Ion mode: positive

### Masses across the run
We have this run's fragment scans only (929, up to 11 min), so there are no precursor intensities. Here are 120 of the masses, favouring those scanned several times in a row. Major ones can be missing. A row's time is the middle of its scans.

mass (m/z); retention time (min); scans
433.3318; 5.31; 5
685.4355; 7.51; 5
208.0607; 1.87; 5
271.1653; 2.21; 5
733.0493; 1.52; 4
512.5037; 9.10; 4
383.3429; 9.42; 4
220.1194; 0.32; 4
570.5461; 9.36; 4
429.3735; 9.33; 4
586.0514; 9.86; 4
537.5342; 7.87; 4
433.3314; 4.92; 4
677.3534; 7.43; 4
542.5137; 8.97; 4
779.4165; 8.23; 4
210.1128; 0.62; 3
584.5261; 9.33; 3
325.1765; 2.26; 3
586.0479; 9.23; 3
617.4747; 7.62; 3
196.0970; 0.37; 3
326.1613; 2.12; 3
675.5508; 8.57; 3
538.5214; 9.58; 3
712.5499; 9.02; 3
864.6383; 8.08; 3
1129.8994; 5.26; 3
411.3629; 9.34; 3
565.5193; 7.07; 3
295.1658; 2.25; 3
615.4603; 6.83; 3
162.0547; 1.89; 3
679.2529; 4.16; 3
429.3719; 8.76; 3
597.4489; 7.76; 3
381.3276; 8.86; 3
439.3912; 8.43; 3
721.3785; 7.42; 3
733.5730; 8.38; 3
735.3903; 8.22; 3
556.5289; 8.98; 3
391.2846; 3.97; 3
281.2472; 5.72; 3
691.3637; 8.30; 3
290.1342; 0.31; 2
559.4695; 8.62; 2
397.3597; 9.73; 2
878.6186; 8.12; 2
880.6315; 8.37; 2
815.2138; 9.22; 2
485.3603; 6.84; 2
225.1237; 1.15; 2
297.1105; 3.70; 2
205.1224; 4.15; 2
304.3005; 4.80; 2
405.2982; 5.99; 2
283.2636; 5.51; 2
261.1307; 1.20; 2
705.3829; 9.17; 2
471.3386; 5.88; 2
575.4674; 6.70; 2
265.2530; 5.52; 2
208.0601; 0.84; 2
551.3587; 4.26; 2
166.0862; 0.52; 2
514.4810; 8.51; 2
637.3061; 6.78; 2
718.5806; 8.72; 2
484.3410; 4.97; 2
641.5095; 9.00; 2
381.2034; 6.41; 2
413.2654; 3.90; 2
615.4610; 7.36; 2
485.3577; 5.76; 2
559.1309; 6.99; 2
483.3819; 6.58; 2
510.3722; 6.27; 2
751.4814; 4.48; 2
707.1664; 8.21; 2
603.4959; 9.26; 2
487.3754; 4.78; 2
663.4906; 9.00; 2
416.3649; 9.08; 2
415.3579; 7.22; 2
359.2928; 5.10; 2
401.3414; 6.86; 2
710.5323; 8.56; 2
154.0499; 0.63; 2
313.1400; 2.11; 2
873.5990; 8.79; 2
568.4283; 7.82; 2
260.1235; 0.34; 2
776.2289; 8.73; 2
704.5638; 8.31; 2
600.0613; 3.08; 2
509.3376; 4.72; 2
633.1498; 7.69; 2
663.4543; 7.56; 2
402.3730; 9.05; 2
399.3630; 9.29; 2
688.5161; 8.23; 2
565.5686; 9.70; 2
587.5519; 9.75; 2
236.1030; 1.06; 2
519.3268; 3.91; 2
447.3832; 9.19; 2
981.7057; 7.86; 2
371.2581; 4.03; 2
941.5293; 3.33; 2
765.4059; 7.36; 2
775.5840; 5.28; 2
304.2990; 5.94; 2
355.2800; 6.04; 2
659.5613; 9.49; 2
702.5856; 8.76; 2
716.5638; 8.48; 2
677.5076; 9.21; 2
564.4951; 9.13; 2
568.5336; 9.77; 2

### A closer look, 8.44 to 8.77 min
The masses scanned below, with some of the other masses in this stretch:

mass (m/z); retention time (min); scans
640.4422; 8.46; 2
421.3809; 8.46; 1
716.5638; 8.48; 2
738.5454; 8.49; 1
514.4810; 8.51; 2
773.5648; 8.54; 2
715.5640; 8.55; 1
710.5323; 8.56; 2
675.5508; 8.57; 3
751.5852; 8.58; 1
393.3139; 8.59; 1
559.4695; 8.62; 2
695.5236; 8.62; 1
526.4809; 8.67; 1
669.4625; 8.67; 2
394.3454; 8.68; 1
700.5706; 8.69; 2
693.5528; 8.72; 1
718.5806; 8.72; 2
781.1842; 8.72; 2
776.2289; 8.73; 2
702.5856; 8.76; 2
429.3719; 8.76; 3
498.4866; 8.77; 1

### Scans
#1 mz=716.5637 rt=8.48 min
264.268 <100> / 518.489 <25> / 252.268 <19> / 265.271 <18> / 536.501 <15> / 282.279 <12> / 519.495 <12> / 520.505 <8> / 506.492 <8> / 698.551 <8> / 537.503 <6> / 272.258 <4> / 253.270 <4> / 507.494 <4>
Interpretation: Neutral losses: C6H12O6 (a hexose) to 536.501. Characteristic ions: 264.268 d18:1 sphingoid base. Level 3: C40H77NO9 | [M+H]+ | HexCer 34:1;O3 or isomer. Sum composition; the individual chains are not resolved. Belongs to hexosylceramide.

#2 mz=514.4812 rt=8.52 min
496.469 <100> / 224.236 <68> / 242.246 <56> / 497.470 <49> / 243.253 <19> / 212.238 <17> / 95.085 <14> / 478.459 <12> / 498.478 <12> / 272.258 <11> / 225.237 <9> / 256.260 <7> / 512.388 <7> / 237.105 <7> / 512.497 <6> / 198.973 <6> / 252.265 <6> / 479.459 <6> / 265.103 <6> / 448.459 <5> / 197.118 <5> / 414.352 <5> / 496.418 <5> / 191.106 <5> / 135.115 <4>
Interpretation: Peaks explained: 496.469 C31H62NO3+, 478.459 C31H60NO2+, 242.246 C15H32NO+, 224.236 C15H30N+, 212.238 C14H30N+, 95.085 C7H11+. Tentatively the lipid Cer 31:0;O3 (C31H63NO4, [M+H]+). Confidence 0.64.

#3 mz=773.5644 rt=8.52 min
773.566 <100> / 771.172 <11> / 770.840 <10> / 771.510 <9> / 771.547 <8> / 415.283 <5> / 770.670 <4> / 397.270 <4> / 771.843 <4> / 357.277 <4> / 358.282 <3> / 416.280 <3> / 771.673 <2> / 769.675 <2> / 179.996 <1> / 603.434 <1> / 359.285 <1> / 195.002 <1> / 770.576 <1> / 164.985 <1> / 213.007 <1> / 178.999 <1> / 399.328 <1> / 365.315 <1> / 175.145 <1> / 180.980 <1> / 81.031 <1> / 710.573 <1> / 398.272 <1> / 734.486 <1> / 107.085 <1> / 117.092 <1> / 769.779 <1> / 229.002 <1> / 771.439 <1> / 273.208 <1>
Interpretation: Best ion formula, uncertain: C48H78NaO6+. Another ion of the same compound would help confirm this.

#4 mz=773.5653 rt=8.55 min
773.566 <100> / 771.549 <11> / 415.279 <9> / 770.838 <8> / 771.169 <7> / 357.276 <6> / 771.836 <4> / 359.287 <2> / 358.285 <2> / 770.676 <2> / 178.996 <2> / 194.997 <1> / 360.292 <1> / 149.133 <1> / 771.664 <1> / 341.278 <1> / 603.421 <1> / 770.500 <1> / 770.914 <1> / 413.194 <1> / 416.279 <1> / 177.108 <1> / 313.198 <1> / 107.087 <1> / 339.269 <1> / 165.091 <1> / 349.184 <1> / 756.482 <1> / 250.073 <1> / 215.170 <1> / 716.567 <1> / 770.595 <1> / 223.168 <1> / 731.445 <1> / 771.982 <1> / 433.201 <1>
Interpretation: Best ion formula, uncertain: C48H78NaO6+. Another ion of the same compound would help confirm this.

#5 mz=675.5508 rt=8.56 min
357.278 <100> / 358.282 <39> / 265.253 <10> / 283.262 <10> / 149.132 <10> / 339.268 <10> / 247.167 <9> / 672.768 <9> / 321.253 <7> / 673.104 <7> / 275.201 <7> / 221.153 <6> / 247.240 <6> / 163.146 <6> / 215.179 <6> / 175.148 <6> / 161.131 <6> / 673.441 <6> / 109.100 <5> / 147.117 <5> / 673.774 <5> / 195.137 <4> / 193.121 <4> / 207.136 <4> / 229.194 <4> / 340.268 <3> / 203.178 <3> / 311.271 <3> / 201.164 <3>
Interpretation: Peaks explained: 357.278 C24H37O2+, 283.262 C18H35O2+, 265.253 C18H33O+. Likely formula C42H74O6 ([M+H]+, ion C42H75O6+). Confidence 0.87. Likely class: Steroids and steroid derivatives.
Possible structures for C42H74O6 [M+H]+ (probability):
- CCCCCCC(O)CCCCCCCCCCC(=O)OC1CCC2(C)C(CCC3C2CC(O)C2(C)C(C(C)CCC(=O)O)CCC32)C1 (in silico), p=8%
- CCCCCCC(O)CCCCCCCCCCC(=O)OC1CCC2(C)C(C1)CC(O)C1C2CCC2(C)C(C(C)CCC(=O)O)CCC12 (in silico), p=6%
- none of these, p=86%

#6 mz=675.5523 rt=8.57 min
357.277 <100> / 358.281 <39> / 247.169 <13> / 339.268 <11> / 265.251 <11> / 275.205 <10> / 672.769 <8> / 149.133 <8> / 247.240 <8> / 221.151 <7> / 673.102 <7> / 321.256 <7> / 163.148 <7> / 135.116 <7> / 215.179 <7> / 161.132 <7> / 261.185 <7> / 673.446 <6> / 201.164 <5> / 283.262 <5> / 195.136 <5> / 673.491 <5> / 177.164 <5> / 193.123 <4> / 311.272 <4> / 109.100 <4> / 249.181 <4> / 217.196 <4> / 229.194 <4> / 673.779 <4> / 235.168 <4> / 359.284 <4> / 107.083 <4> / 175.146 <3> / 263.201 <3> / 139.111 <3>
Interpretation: Fragment formulas: 357.277 C24H37O2+, 339.268 C24H35O+, 265.251 C18H33O+, 247.240 C18H31+, 247.169 C16H23O2+, 149.133 C11H17+. Likely formula C42H74O6 ([M+H]+, ion C42H75O6+). Confidence 0.87.
Possible structures for C42H74O6 [M+H]+ (probability):
- CCCCCCC(O)CCCCCCCCCCC(=O)OC1CCC2(C)C(CCC3C2CC(O)C2(C)C(C(C)CCC(=O)O)CCC32)C1 (in silico), p=8%
- CCCCCCC(O)CCCCCCCCCCC(=O)OC1CCC2(C)C(C1)CC(O)C1C2CCC2(C)C(C(C)CCC(=O)O)CCC12 (in silico), p=6%
- none of these, p=86%

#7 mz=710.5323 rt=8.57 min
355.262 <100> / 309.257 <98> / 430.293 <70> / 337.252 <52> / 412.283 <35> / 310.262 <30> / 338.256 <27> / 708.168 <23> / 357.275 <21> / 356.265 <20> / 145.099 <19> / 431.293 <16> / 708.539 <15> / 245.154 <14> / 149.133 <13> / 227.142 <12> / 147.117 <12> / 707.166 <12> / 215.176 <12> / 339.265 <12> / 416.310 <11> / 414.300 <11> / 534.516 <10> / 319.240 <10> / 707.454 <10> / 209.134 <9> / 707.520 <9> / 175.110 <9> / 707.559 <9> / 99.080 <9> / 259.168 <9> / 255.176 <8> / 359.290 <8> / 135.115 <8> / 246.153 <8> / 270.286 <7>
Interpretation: Peaks explained: 430.293 C26H40NO4+, 355.262 C24H35O2+, 337.252 C24H33O+, 309.257 C23H33+. Likely formula C44H71NO6 ([M+H]+, ion C44H72NO6+). Confidence 0.93. Likely class: Steroids and steroid derivatives.
Possible structures for C44H71NO6 [M+H]+ (probability):
- CCCCCC=CCC=CCCCCCCCC(=O)OC1CCC2(C)C(CCC3C2CC(=O)C2(C)C(C(C)CCC(=O)NCC(=O)O)CCC32)C1 (in silico), p=21%
- none of these, p=79%

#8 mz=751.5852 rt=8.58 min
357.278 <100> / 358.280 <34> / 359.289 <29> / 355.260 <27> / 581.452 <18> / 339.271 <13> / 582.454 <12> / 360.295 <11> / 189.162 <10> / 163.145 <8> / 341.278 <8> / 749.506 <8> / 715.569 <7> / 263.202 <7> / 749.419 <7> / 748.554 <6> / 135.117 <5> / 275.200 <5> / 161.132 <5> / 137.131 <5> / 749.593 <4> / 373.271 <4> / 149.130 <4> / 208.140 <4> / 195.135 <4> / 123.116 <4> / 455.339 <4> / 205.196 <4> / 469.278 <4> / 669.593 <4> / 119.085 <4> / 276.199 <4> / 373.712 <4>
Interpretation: Fragment formulas: 581.452 C38H61O4+, 357.278 C24H37O2+, 339.271 C24H35O+, 189.162 C14H21+. [M+H]+ of C48H78O6; a weak lead is CC(CCC(=O)O)C1CCC2C3CCC4CC(OC(=O)CCC(C)C5CCC6C7C(O)CC8CC(O)CCC8(C)C7CCC56C)CCC4(C)C3CCC12C or something close to it. Confidence 0.50. Likely class: Steroids and steroid derivatives.
Possible structures for C48H78O6 [M+H]+ (probability):
- CC(CCC(=O)O)C1CCC2C3CCC4CC(OC(=O)CCC(C)C5CCC6C7C(O)CC8CC(O)CCC8(C)C7CCC56C)CCC4(C)C3CCC12C, p=34%
- CC(CCC(=O)O)C1CCC2C3CCC4CC(OC(=O)CCC(C)C5CCC6C7CC(O)C8CC(O)CCC8(C)C7CCC56C)CCC4(C)C3CCC12C, p=11%
- CC(CCC(=O)OC1CCC2(C)C(C1)CC(O)C1C2CC(O)C2(C)C(C(C)CCC(=O)O)CCC12)C1CCC2C3CCC4CCCCC4(C)C3CCC12C, p=5%
- CC(CCC(=O)OC1CCC2(C)C(C1)CC(O)C1C2CCC2(C)C(C(C)CCC(=O)O)CCC12)C1CCC2C3C(O)CC4CCCCC4(C)C3CCC12C, p=4%
- CC(CCC(=O)O)C1CCC2C3CCC4CC(OC(=O)CCC(C)C5CCC6C7CCC8CC(O)CCC8(C)C7CC(O)C56C)CCC4(C)C3CCC12C, p=3%
- none of these, p=43%

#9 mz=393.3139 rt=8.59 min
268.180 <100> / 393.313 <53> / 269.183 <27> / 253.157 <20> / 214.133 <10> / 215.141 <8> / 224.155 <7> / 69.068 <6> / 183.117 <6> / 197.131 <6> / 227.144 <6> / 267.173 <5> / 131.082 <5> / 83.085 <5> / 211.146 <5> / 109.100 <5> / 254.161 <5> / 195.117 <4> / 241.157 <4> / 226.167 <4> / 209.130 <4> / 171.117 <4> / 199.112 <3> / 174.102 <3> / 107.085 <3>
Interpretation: Best ion formula, uncertain: C28H41O+. A better scan would help confirm this. Confidence 0.74.
Possible structures for C28H40O [M+H]+ (probability):
- Ergosta-4,6,8(14),22-tetraen-3-one, CC(C)C(C)C=CC(C)C1CCC2=C3C=CC4=CC(=O)CCC4(C)C3CCC21C, p=33%
- none of these, p=67%

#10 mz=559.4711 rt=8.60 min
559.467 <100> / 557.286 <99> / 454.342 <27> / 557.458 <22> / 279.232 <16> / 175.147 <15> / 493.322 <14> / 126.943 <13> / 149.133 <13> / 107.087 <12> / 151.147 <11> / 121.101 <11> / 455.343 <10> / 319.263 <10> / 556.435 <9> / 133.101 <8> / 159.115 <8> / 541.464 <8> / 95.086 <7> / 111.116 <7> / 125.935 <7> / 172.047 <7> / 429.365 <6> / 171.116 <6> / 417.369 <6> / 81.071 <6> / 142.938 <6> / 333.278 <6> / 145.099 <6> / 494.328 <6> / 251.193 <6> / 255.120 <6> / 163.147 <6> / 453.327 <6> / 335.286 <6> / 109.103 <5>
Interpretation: Fragment formulas: 319.263 C21H35O2+, 279.232 C18H31O2+, 175.147 C13H19+, 149.133 C11H17+, 121.101 C9H13+, 107.087 C8H11+. Best ion formula, uncertain: C36H63O4+.

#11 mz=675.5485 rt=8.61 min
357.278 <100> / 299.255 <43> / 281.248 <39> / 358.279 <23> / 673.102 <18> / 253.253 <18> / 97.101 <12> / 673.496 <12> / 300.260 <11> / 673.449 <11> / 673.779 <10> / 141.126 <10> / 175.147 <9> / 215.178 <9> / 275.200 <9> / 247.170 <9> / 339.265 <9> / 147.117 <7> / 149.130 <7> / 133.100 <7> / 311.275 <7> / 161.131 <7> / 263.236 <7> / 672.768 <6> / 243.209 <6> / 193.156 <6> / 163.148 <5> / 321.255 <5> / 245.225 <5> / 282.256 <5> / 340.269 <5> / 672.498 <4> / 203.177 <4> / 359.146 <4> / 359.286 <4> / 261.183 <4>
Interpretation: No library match. No formula scored well. Small ions: 147.117 C11H15+, 97.101 C7H13+.

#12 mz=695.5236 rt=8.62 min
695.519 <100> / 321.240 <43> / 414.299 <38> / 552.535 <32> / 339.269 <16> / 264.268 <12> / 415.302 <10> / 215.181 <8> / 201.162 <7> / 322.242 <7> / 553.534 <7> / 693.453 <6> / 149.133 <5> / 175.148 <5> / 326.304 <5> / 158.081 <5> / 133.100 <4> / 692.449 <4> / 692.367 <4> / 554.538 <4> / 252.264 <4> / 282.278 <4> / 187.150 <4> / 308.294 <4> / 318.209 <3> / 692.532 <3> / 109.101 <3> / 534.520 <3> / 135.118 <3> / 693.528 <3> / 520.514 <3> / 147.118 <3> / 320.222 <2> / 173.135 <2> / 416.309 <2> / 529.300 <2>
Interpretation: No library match. No formula scored well. Small ions: 149.133 C11H17+, 147.118 C11H15+, 109.101 C8H13+.

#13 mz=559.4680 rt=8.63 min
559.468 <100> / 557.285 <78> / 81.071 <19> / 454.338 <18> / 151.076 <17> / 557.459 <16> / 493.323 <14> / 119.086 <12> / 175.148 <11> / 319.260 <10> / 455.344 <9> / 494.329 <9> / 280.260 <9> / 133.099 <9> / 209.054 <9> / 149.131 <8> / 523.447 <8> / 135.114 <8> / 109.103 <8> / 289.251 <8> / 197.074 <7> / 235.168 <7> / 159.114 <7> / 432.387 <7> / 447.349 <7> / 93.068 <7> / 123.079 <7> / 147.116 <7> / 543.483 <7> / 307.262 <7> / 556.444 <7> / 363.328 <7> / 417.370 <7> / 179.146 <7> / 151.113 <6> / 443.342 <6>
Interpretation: The ion is C36H63O4+. A better scan would help confirm this.

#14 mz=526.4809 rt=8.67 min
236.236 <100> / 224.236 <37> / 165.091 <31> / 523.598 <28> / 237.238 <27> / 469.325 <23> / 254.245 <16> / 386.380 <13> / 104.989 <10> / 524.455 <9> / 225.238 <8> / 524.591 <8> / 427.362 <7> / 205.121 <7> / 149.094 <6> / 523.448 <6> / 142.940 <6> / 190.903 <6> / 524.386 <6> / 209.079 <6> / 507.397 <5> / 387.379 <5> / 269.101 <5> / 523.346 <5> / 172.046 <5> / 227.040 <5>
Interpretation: Best ion formula, uncertain: C32H64NO4+. A better scan would help confirm this. Confidence 0.80.

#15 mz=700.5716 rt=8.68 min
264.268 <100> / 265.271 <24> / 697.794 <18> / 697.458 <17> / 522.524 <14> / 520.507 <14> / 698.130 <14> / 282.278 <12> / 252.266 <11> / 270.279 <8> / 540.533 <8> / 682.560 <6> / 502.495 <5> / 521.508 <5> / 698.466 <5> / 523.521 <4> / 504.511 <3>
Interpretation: Assigned product ions: 522.524 C34H68NO2+, 264.268 C18H34N+. Level 3: HexCer 18:1;O2/16:0 | C40H77NO8 | [M+H]+.

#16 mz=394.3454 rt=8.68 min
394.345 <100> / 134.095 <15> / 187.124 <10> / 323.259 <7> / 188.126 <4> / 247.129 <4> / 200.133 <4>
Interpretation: The ion is C28H44N+. A better scan would help confirm this.

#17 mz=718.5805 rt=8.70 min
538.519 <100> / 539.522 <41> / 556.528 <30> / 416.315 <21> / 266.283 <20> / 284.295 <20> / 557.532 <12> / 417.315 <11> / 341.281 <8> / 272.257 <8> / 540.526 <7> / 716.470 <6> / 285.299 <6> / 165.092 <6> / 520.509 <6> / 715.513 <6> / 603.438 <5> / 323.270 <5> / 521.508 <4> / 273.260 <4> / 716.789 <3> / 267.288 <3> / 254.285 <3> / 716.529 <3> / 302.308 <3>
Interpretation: Tentatively the lipid HexCer 34:0;O3 (C40H79NO9, [M+H]+). A better scan would help confirm this. Confidence 0.52.

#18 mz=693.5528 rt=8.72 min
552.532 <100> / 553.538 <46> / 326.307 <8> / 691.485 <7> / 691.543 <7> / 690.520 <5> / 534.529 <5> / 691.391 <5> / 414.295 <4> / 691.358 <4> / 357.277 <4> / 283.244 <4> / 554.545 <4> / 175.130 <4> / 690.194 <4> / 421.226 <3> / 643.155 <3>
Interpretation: Peaks explained: 552.532 C35H70NO3+, 414.295 C19H45NO6P+, 326.307 C20H40NO2+. Probably PE-Cer 35:0;O3, C37H77N2O7P, as [M+H]+. Confidence 0.88.

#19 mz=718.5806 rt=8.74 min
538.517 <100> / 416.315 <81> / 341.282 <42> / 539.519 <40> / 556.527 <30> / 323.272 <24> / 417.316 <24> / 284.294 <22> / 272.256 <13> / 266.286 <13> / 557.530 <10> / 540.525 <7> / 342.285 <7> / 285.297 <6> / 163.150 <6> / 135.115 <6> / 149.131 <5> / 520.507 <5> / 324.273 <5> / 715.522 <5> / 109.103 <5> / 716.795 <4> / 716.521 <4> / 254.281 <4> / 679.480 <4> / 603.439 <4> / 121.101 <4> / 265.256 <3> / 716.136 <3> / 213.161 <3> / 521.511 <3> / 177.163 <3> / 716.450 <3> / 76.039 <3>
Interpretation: Fragments: 556.527 C34H70NO4+, 538.517 C34H68NO3+, 341.282 C24H37O+, 323.272 C24H35+. Likely formula C40H79NO9 ([M+H]+, ion C40H80NO9+). Confidence 0.98.

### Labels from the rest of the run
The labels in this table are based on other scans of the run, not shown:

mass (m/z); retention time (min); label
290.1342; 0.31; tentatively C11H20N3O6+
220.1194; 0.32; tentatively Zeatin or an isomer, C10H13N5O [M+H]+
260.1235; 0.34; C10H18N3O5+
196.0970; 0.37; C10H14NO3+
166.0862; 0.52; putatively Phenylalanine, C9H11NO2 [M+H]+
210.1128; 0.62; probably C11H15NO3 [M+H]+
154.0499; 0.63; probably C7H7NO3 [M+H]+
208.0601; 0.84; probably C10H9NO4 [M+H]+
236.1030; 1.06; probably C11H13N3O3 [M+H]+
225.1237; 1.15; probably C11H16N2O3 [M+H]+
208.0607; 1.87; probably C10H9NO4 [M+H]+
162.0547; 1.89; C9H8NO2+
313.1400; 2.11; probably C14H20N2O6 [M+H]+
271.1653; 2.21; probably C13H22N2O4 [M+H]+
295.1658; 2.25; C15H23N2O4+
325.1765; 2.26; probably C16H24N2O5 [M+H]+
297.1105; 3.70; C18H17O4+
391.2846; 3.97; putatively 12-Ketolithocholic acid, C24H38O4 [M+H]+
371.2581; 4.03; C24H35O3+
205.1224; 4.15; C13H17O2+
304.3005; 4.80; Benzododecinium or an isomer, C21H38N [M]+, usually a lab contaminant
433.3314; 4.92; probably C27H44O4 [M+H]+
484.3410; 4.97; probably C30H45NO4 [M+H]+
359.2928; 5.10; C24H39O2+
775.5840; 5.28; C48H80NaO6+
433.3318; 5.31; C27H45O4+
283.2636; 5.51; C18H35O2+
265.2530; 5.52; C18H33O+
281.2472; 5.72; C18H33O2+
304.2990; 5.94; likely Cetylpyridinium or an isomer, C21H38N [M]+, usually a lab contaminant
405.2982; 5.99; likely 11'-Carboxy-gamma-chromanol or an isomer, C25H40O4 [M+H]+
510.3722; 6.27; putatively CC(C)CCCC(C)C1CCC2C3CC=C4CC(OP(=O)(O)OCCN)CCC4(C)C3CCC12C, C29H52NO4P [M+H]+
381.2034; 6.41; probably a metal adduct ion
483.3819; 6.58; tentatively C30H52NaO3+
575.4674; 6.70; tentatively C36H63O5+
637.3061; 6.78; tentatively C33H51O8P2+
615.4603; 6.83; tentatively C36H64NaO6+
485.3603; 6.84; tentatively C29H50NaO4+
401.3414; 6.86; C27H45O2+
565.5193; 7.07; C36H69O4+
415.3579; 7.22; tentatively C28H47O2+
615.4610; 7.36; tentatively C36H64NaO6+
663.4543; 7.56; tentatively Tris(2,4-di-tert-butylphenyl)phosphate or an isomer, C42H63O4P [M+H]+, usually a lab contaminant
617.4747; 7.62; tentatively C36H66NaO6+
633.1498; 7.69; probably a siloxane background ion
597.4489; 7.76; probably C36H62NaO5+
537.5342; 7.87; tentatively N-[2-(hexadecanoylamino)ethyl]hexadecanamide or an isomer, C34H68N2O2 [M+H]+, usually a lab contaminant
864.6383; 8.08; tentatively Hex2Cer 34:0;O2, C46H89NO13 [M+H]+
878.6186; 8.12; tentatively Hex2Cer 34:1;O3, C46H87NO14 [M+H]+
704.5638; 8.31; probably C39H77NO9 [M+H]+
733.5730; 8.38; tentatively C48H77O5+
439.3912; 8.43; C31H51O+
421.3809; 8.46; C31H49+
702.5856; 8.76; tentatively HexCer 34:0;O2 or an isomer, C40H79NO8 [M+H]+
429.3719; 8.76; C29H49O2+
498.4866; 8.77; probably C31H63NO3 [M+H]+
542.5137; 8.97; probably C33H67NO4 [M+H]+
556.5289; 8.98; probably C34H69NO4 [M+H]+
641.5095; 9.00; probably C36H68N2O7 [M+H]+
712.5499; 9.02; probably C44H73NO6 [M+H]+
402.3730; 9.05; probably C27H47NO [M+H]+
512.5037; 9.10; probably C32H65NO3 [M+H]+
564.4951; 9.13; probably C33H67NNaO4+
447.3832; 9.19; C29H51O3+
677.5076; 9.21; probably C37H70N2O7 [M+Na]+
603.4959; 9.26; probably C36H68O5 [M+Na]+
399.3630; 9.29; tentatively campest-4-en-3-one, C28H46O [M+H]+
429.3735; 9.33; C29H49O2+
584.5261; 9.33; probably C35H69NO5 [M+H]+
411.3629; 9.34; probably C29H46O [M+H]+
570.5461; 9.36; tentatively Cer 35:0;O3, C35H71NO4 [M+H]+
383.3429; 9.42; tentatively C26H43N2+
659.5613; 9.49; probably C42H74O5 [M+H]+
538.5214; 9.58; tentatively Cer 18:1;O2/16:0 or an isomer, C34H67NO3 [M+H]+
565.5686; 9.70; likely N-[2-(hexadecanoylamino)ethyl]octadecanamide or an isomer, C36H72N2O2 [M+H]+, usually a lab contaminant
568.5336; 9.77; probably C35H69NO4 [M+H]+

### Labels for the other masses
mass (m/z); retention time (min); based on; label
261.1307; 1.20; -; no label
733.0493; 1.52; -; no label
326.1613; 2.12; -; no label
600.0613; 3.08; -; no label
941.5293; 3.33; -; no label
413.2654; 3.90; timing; probably [M+Na]+ of the molecule that gives 391.2846 (putatively 12-Ketolithocholic acid)
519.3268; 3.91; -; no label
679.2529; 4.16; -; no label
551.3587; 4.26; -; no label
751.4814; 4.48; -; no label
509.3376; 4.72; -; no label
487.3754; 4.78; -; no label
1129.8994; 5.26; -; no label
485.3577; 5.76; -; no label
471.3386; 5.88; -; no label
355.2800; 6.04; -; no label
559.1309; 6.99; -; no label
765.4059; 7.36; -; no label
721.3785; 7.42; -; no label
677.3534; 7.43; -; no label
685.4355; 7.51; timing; probably [M+Na]+ of the molecule that gives 663.4543 (tentatively Tris(2,4-di-tert-butylphenyl)phosphate or an isomer), usually a lab contaminant
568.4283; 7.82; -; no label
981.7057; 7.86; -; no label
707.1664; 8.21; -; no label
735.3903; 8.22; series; probably an ethoxylated polymer, one of a series with steps of C2H4O
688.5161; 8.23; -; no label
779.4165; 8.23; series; probably an ethoxylated polymer, one of a series with steps of C2H4O
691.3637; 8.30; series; probably an ethoxylated polymer, one of a series with steps of C2H4O
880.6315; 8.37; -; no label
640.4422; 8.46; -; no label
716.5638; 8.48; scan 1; tentatively HexCer 34:1;O3 or an isomer, C40H77NO9 [M+H]+
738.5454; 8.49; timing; probably [M+Na]+ of the molecule that gives 716.5638 (tentatively HexCer 34:1;O3 or an isomer)
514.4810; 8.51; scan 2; tentatively Cer 31:0;O3, C31H63NO4 [M+H]+
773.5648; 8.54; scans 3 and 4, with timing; probably [M+Na]+ of the molecule that gives 751.5852 (C48H78O6)
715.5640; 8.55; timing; probably [M+H-2H2O]+ of the molecule that gives 751.5852 (C48H78O6)
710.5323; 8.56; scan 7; probably C44H71NO6 [M+H]+
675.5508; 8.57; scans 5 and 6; probably C42H74O6 [M+H]+
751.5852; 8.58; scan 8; tentatively CC(CCC(=O)O)C1CCC2C3CCC4CC(OC(=O)CCC(C)C5CCC6C7C(O)CC8CC(O)CCC8(C)C7CCC56C)CCC4(C)C3CCC12C or an isomer, C48H78O6 [M+H]+
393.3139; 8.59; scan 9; tentatively C28H41O+
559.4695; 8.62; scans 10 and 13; tentatively C36H63O4+
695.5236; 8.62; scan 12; no label
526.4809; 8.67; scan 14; tentatively C32H64NO4+
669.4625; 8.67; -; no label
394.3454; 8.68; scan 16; probably C28H44N+
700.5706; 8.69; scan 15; HexCer 18:1;O2/16:0, C40H77NO8 [M+H]+
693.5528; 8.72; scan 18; likely PE-Cer 35:0;O3, C37H77N2O7P [M+H]+
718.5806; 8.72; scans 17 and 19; tentatively HexCer 34:0;O3, C40H79NO9 [M+H]+
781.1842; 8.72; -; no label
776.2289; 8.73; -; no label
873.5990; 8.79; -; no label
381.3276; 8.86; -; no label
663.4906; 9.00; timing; probably [M+Na]+ of the molecule that gives 641.5095 (C36H68N2O7)
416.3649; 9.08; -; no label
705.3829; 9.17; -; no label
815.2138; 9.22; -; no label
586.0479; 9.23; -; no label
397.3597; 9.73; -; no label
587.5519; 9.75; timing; probably [M+Na]+ of the molecule that gives 565.5686 (likely N-[2-(hexadecanoylamino)ethyl]octadecanamide or an isomer), usually a lab contaminant
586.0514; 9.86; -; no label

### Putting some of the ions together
- At 3.97 min, 2 masses probably come from one molecule, putatively 12-Ketolithocholic acid (C24H38O4): 391.2846 [M+H]+ and 413.2654 [M+Na]+.
- At 7.56 min, 2 masses probably come from one molecule, tentatively Tris(2,4-di-tert-butylphenyl)phosphate or an isomer (C42H63O4P), usually a lab contaminant: 663.4543 [M+H]+ and 685.4355 [M+Na]+.
- At 8.48 min, 2 masses probably come from one molecule, tentatively HexCer 34:1;O3 or an isomer (C40H77NO9): 716.5638 [M+H]+ and 738.5454 [M+Na]+.
- At 8.58 min, 3 masses probably come from one molecule, tentatively CC(CCC(=O)O)C1CCC2C3CCC4CC(OC(=O)CCC(C)C5CCC6C7C(O)CC8CC(O)CCC8(C)C7CCC56C)CCC4(C)C3CCC12C or an isomer (C48H78O6): 751.5852 [M+H]+, 773.5648 [M+Na]+ and 715.5640 [M+H-2H2O]+.
- At 9.00 min, 2 masses probably come from one molecule, C36H68N2O7: 641.5095 [M+H]+ and 663.4906 [M+Na]+.
- At 9.70 min, 2 masses probably come from one molecule, likely N-[2-(hexadecanoylamino)ethyl]octadecanamide or an isomer (C36H72N2O2), usually a lab contaminant: 565.5686 [M+H]+ and 587.5519 [M+Na]+.